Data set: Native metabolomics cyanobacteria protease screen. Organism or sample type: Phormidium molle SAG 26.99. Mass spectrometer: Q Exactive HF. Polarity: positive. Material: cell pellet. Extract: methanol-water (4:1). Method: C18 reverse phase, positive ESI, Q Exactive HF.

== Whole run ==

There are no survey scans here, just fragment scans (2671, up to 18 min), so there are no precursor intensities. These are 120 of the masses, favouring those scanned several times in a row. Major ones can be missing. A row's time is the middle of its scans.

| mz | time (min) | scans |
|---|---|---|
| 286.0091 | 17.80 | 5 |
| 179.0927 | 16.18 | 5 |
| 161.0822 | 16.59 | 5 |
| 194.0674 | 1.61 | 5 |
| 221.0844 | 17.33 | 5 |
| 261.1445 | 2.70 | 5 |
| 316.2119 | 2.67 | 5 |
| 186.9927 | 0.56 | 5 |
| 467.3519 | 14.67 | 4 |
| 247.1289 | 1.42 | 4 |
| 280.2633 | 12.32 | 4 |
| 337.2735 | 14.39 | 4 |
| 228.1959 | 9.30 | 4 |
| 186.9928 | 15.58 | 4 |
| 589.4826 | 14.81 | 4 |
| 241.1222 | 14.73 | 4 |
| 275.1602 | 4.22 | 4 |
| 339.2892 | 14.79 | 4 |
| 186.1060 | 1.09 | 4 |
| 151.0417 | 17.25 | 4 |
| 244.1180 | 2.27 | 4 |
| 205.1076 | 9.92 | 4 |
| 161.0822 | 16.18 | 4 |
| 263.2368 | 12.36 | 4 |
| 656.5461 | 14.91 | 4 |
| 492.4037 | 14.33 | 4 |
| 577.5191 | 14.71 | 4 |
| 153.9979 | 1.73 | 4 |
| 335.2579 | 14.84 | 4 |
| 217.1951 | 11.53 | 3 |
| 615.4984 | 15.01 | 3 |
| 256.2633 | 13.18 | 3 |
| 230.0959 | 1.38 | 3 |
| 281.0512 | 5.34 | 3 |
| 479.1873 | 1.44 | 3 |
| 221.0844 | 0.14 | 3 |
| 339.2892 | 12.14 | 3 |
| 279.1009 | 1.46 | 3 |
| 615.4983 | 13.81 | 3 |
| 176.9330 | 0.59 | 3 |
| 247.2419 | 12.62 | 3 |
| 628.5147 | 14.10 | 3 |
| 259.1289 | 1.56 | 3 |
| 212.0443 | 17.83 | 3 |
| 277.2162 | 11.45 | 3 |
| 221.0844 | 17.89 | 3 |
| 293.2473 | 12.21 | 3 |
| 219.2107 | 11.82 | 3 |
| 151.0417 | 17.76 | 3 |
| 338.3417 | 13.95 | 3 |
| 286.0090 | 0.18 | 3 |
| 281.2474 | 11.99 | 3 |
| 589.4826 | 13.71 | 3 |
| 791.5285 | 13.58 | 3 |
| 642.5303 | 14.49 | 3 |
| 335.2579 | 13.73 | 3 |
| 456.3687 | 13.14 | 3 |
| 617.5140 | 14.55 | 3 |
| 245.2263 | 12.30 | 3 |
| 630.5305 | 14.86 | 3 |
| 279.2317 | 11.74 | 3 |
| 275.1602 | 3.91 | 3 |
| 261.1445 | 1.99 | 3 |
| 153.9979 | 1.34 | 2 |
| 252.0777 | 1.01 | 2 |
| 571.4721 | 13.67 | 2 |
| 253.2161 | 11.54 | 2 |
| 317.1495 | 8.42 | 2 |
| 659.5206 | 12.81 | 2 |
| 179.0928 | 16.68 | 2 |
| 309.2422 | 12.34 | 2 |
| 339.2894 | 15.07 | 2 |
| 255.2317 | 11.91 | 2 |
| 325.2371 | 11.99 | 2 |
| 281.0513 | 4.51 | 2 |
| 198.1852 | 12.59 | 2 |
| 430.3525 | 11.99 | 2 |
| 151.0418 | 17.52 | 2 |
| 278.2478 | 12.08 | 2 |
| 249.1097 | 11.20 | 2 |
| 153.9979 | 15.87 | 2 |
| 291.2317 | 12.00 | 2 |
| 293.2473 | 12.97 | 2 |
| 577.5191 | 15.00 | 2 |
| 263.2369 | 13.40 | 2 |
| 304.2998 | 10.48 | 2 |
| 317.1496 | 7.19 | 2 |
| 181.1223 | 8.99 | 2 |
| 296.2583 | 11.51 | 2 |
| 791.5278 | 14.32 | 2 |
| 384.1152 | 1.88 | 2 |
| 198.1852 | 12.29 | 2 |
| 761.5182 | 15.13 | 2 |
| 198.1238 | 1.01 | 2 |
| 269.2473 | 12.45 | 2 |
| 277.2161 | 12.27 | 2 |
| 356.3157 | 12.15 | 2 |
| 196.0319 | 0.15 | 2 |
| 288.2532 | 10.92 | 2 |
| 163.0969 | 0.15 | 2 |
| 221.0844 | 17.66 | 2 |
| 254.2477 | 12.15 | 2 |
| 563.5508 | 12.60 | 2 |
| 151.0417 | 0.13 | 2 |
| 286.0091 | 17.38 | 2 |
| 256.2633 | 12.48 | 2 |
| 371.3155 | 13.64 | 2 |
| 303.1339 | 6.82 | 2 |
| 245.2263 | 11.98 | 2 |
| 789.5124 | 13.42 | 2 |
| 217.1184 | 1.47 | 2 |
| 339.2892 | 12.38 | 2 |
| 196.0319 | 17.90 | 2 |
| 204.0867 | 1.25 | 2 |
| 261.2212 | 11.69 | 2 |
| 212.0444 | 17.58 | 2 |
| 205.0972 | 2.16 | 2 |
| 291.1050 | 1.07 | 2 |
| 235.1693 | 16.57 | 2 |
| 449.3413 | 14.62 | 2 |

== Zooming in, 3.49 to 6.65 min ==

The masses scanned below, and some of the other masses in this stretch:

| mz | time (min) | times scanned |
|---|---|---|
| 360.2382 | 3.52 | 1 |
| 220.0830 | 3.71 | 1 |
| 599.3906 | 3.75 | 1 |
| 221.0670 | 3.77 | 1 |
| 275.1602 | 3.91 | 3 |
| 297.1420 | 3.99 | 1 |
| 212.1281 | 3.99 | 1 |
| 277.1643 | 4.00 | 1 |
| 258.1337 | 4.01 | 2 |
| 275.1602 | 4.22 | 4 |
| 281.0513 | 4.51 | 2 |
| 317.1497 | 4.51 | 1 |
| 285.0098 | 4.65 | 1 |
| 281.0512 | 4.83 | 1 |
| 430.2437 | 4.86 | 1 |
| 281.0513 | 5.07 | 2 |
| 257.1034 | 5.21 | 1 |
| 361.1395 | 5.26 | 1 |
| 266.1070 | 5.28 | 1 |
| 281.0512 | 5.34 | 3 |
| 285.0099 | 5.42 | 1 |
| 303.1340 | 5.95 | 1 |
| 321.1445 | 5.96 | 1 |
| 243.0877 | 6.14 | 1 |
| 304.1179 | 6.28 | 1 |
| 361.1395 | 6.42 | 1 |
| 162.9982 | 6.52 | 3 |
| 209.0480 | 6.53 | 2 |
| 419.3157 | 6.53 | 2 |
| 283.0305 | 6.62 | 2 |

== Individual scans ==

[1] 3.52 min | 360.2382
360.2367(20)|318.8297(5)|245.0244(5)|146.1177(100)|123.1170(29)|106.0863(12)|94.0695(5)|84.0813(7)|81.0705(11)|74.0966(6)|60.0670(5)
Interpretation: Likely formula C18H33NO6 ([M+H]+, ion C18H34NO6+). Estimated probability 0.89.
Assigned peaks:
74.0966 = C4H12N+
81.0705 = C6H9+
84.0813 = C5H10N+
106.0863 = C4H12NO2+
123.1170 = C9H15+
146.1177 = C7H16NO2+
360.2367 = C18H34NO6+ precursor
Structure candidates for C18H33NO6 [M+H]+, most likely first:
COC(=O)CCC(=O)OC1CC(C)(C)N(OCC(C)(C)O)C(C)(C)C1 (4%)
CC(C)(O)CON1C(C)(C)CC(OC(=O)CCCC(=O)O)CC1(C)C (3%)
CC1(C)CC(O)CC(C)(C)N1CCOCCOC(=O)CCCC(=O)O (in silico) (3%)
not listed (90%)

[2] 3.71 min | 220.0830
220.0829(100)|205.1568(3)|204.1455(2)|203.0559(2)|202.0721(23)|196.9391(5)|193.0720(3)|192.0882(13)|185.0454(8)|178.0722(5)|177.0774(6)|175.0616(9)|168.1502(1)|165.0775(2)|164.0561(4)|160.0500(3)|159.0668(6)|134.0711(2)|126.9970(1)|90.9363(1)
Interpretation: C9H9N5O2, [M+H]+, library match (level 2). SMILES CCC(=O)c1cnc2[nH]c(N)nc(=O)c2n1.
Assigned peaks:
134.0711 = C7H8N3+ (C2H2N2O2 lost)
159.0668 = C8H7N4+ (CH3NO2 lost)
160.0500 = C8H6N3O+ (CH4N2O lost)
164.0561 = C6H6N5O+ (C3H4O lost)
165.0775 = C7H9N4O+ (C2HNO lost)
175.0616 = C8H7N4O+ (CH3NO lost)
177.0774 = C8H9N4O+ (HNCO lost)
178.0722 = C7H8N5O+ (C2H2O lost)
185.0454 = C9H5N4O+ (H2O + NH3 lost)
192.0882 = C8H10N5O+ (CO lost)
193.0720 = C8H9N4O2+ (HCN lost)
202.0721 = C9H8N5O+ (H2O lost)
220.0829 = C9H10N5O2+ precursor

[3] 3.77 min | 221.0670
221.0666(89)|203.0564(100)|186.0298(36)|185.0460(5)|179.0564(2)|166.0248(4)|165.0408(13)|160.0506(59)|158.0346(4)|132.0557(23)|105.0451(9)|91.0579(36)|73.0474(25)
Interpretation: Neutral formula C9H8N4O3 ([M+H]+); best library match 6-propionylpteridine-2,4(1H,3H)-dione, SMILES CCC(=O)c1cnc2[nH]c(=O)[nH]c(=O)c2n1. A positional isomer or stereoisomer could give the same spectrum.
Assigned peaks:
105.0451 = C6H5N2+
132.0557 = C7H6N3+ (C2H3NO3 lost)
160.0506 = C8H6N3O+ (CH3NO2 lost)
165.0408 = C6H5N4O2+ (C3H4O lost)
166.0248 = C6H4N3O3+ (C3H5N lost)
179.0564 = C7H7N4O2+ (C2H2O lost)
185.0460 = C9H5N4O+ (2 H2O lost)
203.0564 = C9H7N4O2+ (H2O lost)
221.0666 = C9H9N4O3+ precursor

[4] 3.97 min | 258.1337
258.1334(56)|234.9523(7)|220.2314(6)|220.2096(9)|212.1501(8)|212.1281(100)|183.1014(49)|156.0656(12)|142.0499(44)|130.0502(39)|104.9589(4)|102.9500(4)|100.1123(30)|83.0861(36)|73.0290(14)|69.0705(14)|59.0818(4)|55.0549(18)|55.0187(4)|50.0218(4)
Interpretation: The ion is C12H20NO5+. Estimated probability 0.99. Class: Carboxylic acids and derivatives.
Assigned peaks:
55.0187 = C3H3O+
55.0549 = C4H7+
69.0705 = C5H9+
73.0290 = C3H5O2+
83.0861 = C6H11+
100.1123 = C6H14N+
130.0502 = C5H8NO3+
142.0499 = C6H8NO3+
156.0656 = C7H10NO3+
183.1014 = C10H15O3+ (C2H5NO2 lost)
212.1281 = C11H18NO3+ (CH2O2 lost)
258.1334 = C12H20NO5+ precursor

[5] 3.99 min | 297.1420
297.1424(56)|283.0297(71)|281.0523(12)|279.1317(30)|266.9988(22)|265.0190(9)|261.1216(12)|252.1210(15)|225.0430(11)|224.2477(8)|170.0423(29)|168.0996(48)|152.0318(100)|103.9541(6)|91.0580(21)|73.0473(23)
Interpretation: Likely formula C12H22N2O5 ([M+Na]+, ion C12H22N2NaO5+). Estimated probability 0.77.
Assigned peaks:
152.0318 = C5H7NNaO3+
168.0996 = C7H15NNaO2+
170.0423 = C5H9NNaO4+
252.1210 = C11H19NNaO4+ (CH3NO lost)
279.1317 = C12H20N2NaO4+ (H2O lost)
297.1424 = C12H22N2NaO5+ precursor

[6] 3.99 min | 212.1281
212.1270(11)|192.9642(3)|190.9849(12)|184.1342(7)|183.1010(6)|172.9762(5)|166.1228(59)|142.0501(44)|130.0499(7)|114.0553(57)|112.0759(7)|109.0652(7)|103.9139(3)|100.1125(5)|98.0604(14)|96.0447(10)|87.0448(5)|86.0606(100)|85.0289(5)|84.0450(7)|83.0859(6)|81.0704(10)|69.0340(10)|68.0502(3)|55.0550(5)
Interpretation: The ion is C11H18NO3+. Estimated probability 0.97.
Assigned peaks:
55.0550 = C4H7+
69.0340 = C4H5O+
81.0704 = C6H9+
83.0859 = C6H11+
84.0450 = C4H6NO+
85.0289 = C4H5O2+
86.0606 = C4H8NO+
87.0448 = C4H7O2+
96.0447 = C5H6NO+
98.0604 = C5H8NO+
100.1125 = C6H14N+
109.0652 = C7H9O+
112.0759 = C6H10NO+
114.0553 = C5H8NO2+ (C6H10O lost)
130.0499 = C5H8NO3+ (C6H10 lost)
142.0501 = C6H8NO3+ (C5H10 lost)
166.1228 = C10H16NO+ (CH2O2 lost)
184.1342 = C10H18NO2+ (CO lost)
212.1270 = C11H18NO3+ precursor

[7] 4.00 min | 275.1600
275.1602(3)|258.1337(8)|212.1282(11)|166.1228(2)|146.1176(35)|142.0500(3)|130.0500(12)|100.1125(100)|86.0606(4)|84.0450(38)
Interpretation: Appears at about the same time as scan 5, and together they fit one molecule, C12H22N2O5, as [M+Na]+ there and [M+H]+ here. So this ion is probably C12H23N2O5+.
Assigned peaks:
84.0450 = C4H6NO+
86.0606 = C4H8NO+
100.1125 = C6H14N+
130.0500 = C5H8NO3+
142.0500 = C6H8NO3+
146.1176 = C7H16NO2+
166.1228 = C10H16NO+
212.1282 = C11H18NO3+ (CH5NO2 lost)
258.1337 = C12H20NO5+ (NH3 lost)
275.1602 = C12H23N2O5+ precursor

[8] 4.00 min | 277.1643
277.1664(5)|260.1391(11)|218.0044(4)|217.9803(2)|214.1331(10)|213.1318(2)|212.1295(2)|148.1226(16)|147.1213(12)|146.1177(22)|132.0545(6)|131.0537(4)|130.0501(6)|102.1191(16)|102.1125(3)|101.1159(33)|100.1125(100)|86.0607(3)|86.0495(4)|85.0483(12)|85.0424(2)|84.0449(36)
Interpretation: Precursor loses NH3 to 260.1391, C5H7NO3 to 148.1226. Small ions: 146.1177 C7H16NO2+, 100.1125 C6H14N+, 84.0449 C4H6NO+.

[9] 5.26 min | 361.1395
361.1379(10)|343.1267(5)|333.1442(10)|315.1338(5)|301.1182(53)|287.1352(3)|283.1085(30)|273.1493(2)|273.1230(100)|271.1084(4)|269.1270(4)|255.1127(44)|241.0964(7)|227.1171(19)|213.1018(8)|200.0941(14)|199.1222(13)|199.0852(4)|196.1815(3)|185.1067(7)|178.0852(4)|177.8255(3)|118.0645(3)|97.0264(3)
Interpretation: Likely formula C18H20N2O6 ([M+H]+, ion C18H21N2O6+). Estimated probability 0.96.
Assigned peaks:
200.0941 = C12H12N2O+•
255.1127 = C15H15N2O2+
271.1084 = C15H15N2O3+ (C3H6O3 lost)
283.1085 = C16H15N2O3+ (C2H6O3 lost)
301.1182 = C16H17N2O4+ (C2H4O2 lost)
361.1379 = C18H21N2O6+ precursor
Structure candidates for C18H20N2O6 [M+H]+, most likely first:
CC1=C(CCC(=O)O)C(=Cc2[nH]c(C=O)c(C)c2CCC(=O)O)NC1=O (in silico) (9%)
Cc1c(-c2[nH]c(C=O)c(CCC(=O)O)c2C)[nH]c(C=O)c1CCC(=O)O (in silico) (3%)
Cc1c(C=O)[nH]c(-c2[nH]c(C=O)c(C)c2CCC(=O)O)c1CCC(=O)O (in silico) (3%)
not listed (85%)

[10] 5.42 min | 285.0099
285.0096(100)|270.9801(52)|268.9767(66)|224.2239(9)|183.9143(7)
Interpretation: Reads as inorganic or metal-containing ion. Estimated probability 0.65.

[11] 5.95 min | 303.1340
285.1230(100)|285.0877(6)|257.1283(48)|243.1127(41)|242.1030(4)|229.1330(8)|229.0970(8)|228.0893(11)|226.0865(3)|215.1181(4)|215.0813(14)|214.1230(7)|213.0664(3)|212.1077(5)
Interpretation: Likely formula C16H18N2O4 ([M+H]+, ion C16H19N2O4+). Estimated probability 0.97.
Assigned peaks:
212.1077 = C14H14NO+ (C2H5NO3 lost)
214.1230 = C14H16NO+ (C2H3NO3 lost)
215.0813 = C12H11N2O2+ (C4H8O2 lost)
215.1181 = C13H15N2O+ (C3H4O3 lost)
228.0893 = C13H12N2O2+•
229.0970 = C13H13N2O2+ (C3H6O2 lost)
243.1127 = C14H15N2O2+ (C2H4O2 lost)
257.1283 = C15H17N2O2+ (CH2O2 lost)
Structure candidates for C16H18N2O4 [M+H]+, most likely first:
C=CC1=C(C)C(=CC2=C(C)C(CCC(=O)O)C(=O)N2)NC1=O (23%)
C=CC1=C(C)C(=O)NC1=CC1=C(C)C(CCC(=O)O)C(=O)N1 (23%)
not listed (54%)

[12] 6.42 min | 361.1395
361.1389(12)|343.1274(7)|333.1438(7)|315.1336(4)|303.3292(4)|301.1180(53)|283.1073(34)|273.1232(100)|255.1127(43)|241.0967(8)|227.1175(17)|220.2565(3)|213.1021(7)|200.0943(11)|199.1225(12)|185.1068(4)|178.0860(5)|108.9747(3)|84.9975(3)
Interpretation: Likely formula C18H20N2O6 ([M+H]+, ion C18H21N2O6+). Estimated probability 0.96.
Assigned peaks:
178.0860 = C10H12NO2+
199.1225 = C13H15N2+
200.0943 = C12H12N2O+•
213.1021 = C13H13N2O+
227.1175 = C14H15N2O+
255.1127 = C15H15N2O2+
273.1232 = C15H17N2O3+ (C3H4O3 lost)
361.1389 = C18H21N2O6+ precursor
Structure candidates for C18H20N2O6 [M+H]+, most likely first:
CC1=C(CCC(=O)O)C(=Cc2[nH]c(C=O)c(C)c2CCC(=O)O)NC1=O (in silico) (9%)
Cc1c(-c2[nH]c(C=O)c(CCC(=O)O)c2C)[nH]c(C=O)c1CCC(=O)O (in silico) (3%)
Cc1c(C=O)[nH]c(-c2[nH]c(C=O)c(C)c2CCC(=O)O)c1CCC(=O)O (in silico) (3%)
not listed (85%)

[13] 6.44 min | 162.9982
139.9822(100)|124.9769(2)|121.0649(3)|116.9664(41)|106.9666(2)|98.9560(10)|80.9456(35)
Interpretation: Reads as inorganic or metal-containing ion. Estimated probability 0.80.

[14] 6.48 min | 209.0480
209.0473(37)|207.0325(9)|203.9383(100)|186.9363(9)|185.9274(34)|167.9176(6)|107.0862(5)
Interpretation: Reads as inorganic or metal-containing ion. Estimated probability 0.80.

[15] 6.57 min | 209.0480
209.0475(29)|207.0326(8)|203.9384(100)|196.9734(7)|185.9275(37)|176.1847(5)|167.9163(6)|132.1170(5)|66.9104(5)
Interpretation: Reads as inorganic or metal-containing ion. Estimated probability 0.80.

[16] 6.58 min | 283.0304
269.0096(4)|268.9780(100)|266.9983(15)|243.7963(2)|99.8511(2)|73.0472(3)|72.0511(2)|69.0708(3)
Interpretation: Reads as inorganic or metal-containing ion. Estimated probability 0.80.

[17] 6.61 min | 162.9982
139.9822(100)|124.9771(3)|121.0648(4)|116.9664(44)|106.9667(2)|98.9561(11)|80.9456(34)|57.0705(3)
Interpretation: Reads as inorganic or metal-containing ion. Estimated probability 0.80.

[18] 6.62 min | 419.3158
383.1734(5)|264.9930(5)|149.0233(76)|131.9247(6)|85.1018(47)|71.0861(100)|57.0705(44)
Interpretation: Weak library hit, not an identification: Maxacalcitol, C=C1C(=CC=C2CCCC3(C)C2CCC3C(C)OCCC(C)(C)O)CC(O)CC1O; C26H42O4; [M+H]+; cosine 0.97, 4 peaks. Ranked ion formulas (unconfirmed): C26H43O4+, score 0.79. If right, neutral C26H42O4, [M+H]+. Under C26H43O4+: fragment formulas: 149.0233 C8H5O3+, 85.1018 C6H13+, 71.0861 C5H11+, 57.0705 C4H9+.

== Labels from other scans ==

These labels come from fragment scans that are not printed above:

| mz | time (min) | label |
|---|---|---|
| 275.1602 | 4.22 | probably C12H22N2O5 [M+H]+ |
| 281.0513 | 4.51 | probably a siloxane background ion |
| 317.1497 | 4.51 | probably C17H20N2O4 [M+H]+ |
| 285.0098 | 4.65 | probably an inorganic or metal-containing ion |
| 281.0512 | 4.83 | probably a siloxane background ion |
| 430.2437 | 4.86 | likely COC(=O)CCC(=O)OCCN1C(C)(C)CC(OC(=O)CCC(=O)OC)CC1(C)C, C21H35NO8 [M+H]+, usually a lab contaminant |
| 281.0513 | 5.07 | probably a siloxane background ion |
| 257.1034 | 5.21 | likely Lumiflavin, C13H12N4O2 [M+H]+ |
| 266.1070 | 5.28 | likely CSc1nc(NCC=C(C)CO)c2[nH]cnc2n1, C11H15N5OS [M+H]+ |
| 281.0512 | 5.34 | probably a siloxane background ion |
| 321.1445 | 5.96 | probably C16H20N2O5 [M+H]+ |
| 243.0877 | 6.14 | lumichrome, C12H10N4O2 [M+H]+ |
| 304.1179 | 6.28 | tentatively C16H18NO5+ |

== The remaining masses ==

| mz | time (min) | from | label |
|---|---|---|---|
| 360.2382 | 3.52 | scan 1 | probably C18H33NO6 [M+H]+ |
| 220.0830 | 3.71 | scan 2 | putatively CCC(=O)c1cnc2[nH]c(N)nc(=O)c2n1, C9H9N5O2 [M+H]+ |
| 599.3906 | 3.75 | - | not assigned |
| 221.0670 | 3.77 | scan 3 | putatively 6-propionylpteridine-2,4(1H,3H)-dione, C9H8N4O3 [M+H]+ |
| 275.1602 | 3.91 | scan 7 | probably C12H22N2O5 [M+H]+ |
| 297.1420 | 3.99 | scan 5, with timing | probably [M+Na]+ of the molecule that gives 275.1602 (C12H22N2O5) |
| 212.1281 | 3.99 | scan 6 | C11H18NO3+ |
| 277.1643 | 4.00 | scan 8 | not assigned |
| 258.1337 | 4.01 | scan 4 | C12H20NO5+ |
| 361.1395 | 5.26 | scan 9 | probably C18H20N2O6 [M+H]+ |
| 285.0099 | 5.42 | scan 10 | probably an inorganic or metal-containing ion |
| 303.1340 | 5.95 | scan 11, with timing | probably [M+H-H2O]+ of the molecule that gives 321.1445 (C16H20N2O5) |
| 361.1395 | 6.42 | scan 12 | probably C18H20N2O6 [M+H]+ |
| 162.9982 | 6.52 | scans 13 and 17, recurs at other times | probably an inorganic or metal-containing ion (perhaps background, or a peak's tail) |
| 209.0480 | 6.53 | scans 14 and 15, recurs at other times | probably an inorganic or metal-containing ion (perhaps background, or a peak's tail) |
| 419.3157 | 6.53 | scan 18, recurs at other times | not assigned (perhaps background, or a peak's tail) |
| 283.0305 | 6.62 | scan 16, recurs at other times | probably an inorganic or metal-containing ion (perhaps background, or a peak's tail) |

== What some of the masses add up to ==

- At 3.91 min, 2 masses probably come from one molecule, C12H22N2O5: 275.1602 [M+H]+ and 297.1420 [M+Na]+.
- At 5.96 min, 2 masses probably come from one molecule, C16H20N2O5: 321.1445 [M+H]+ and 303.1340 [M+H-H2O]+.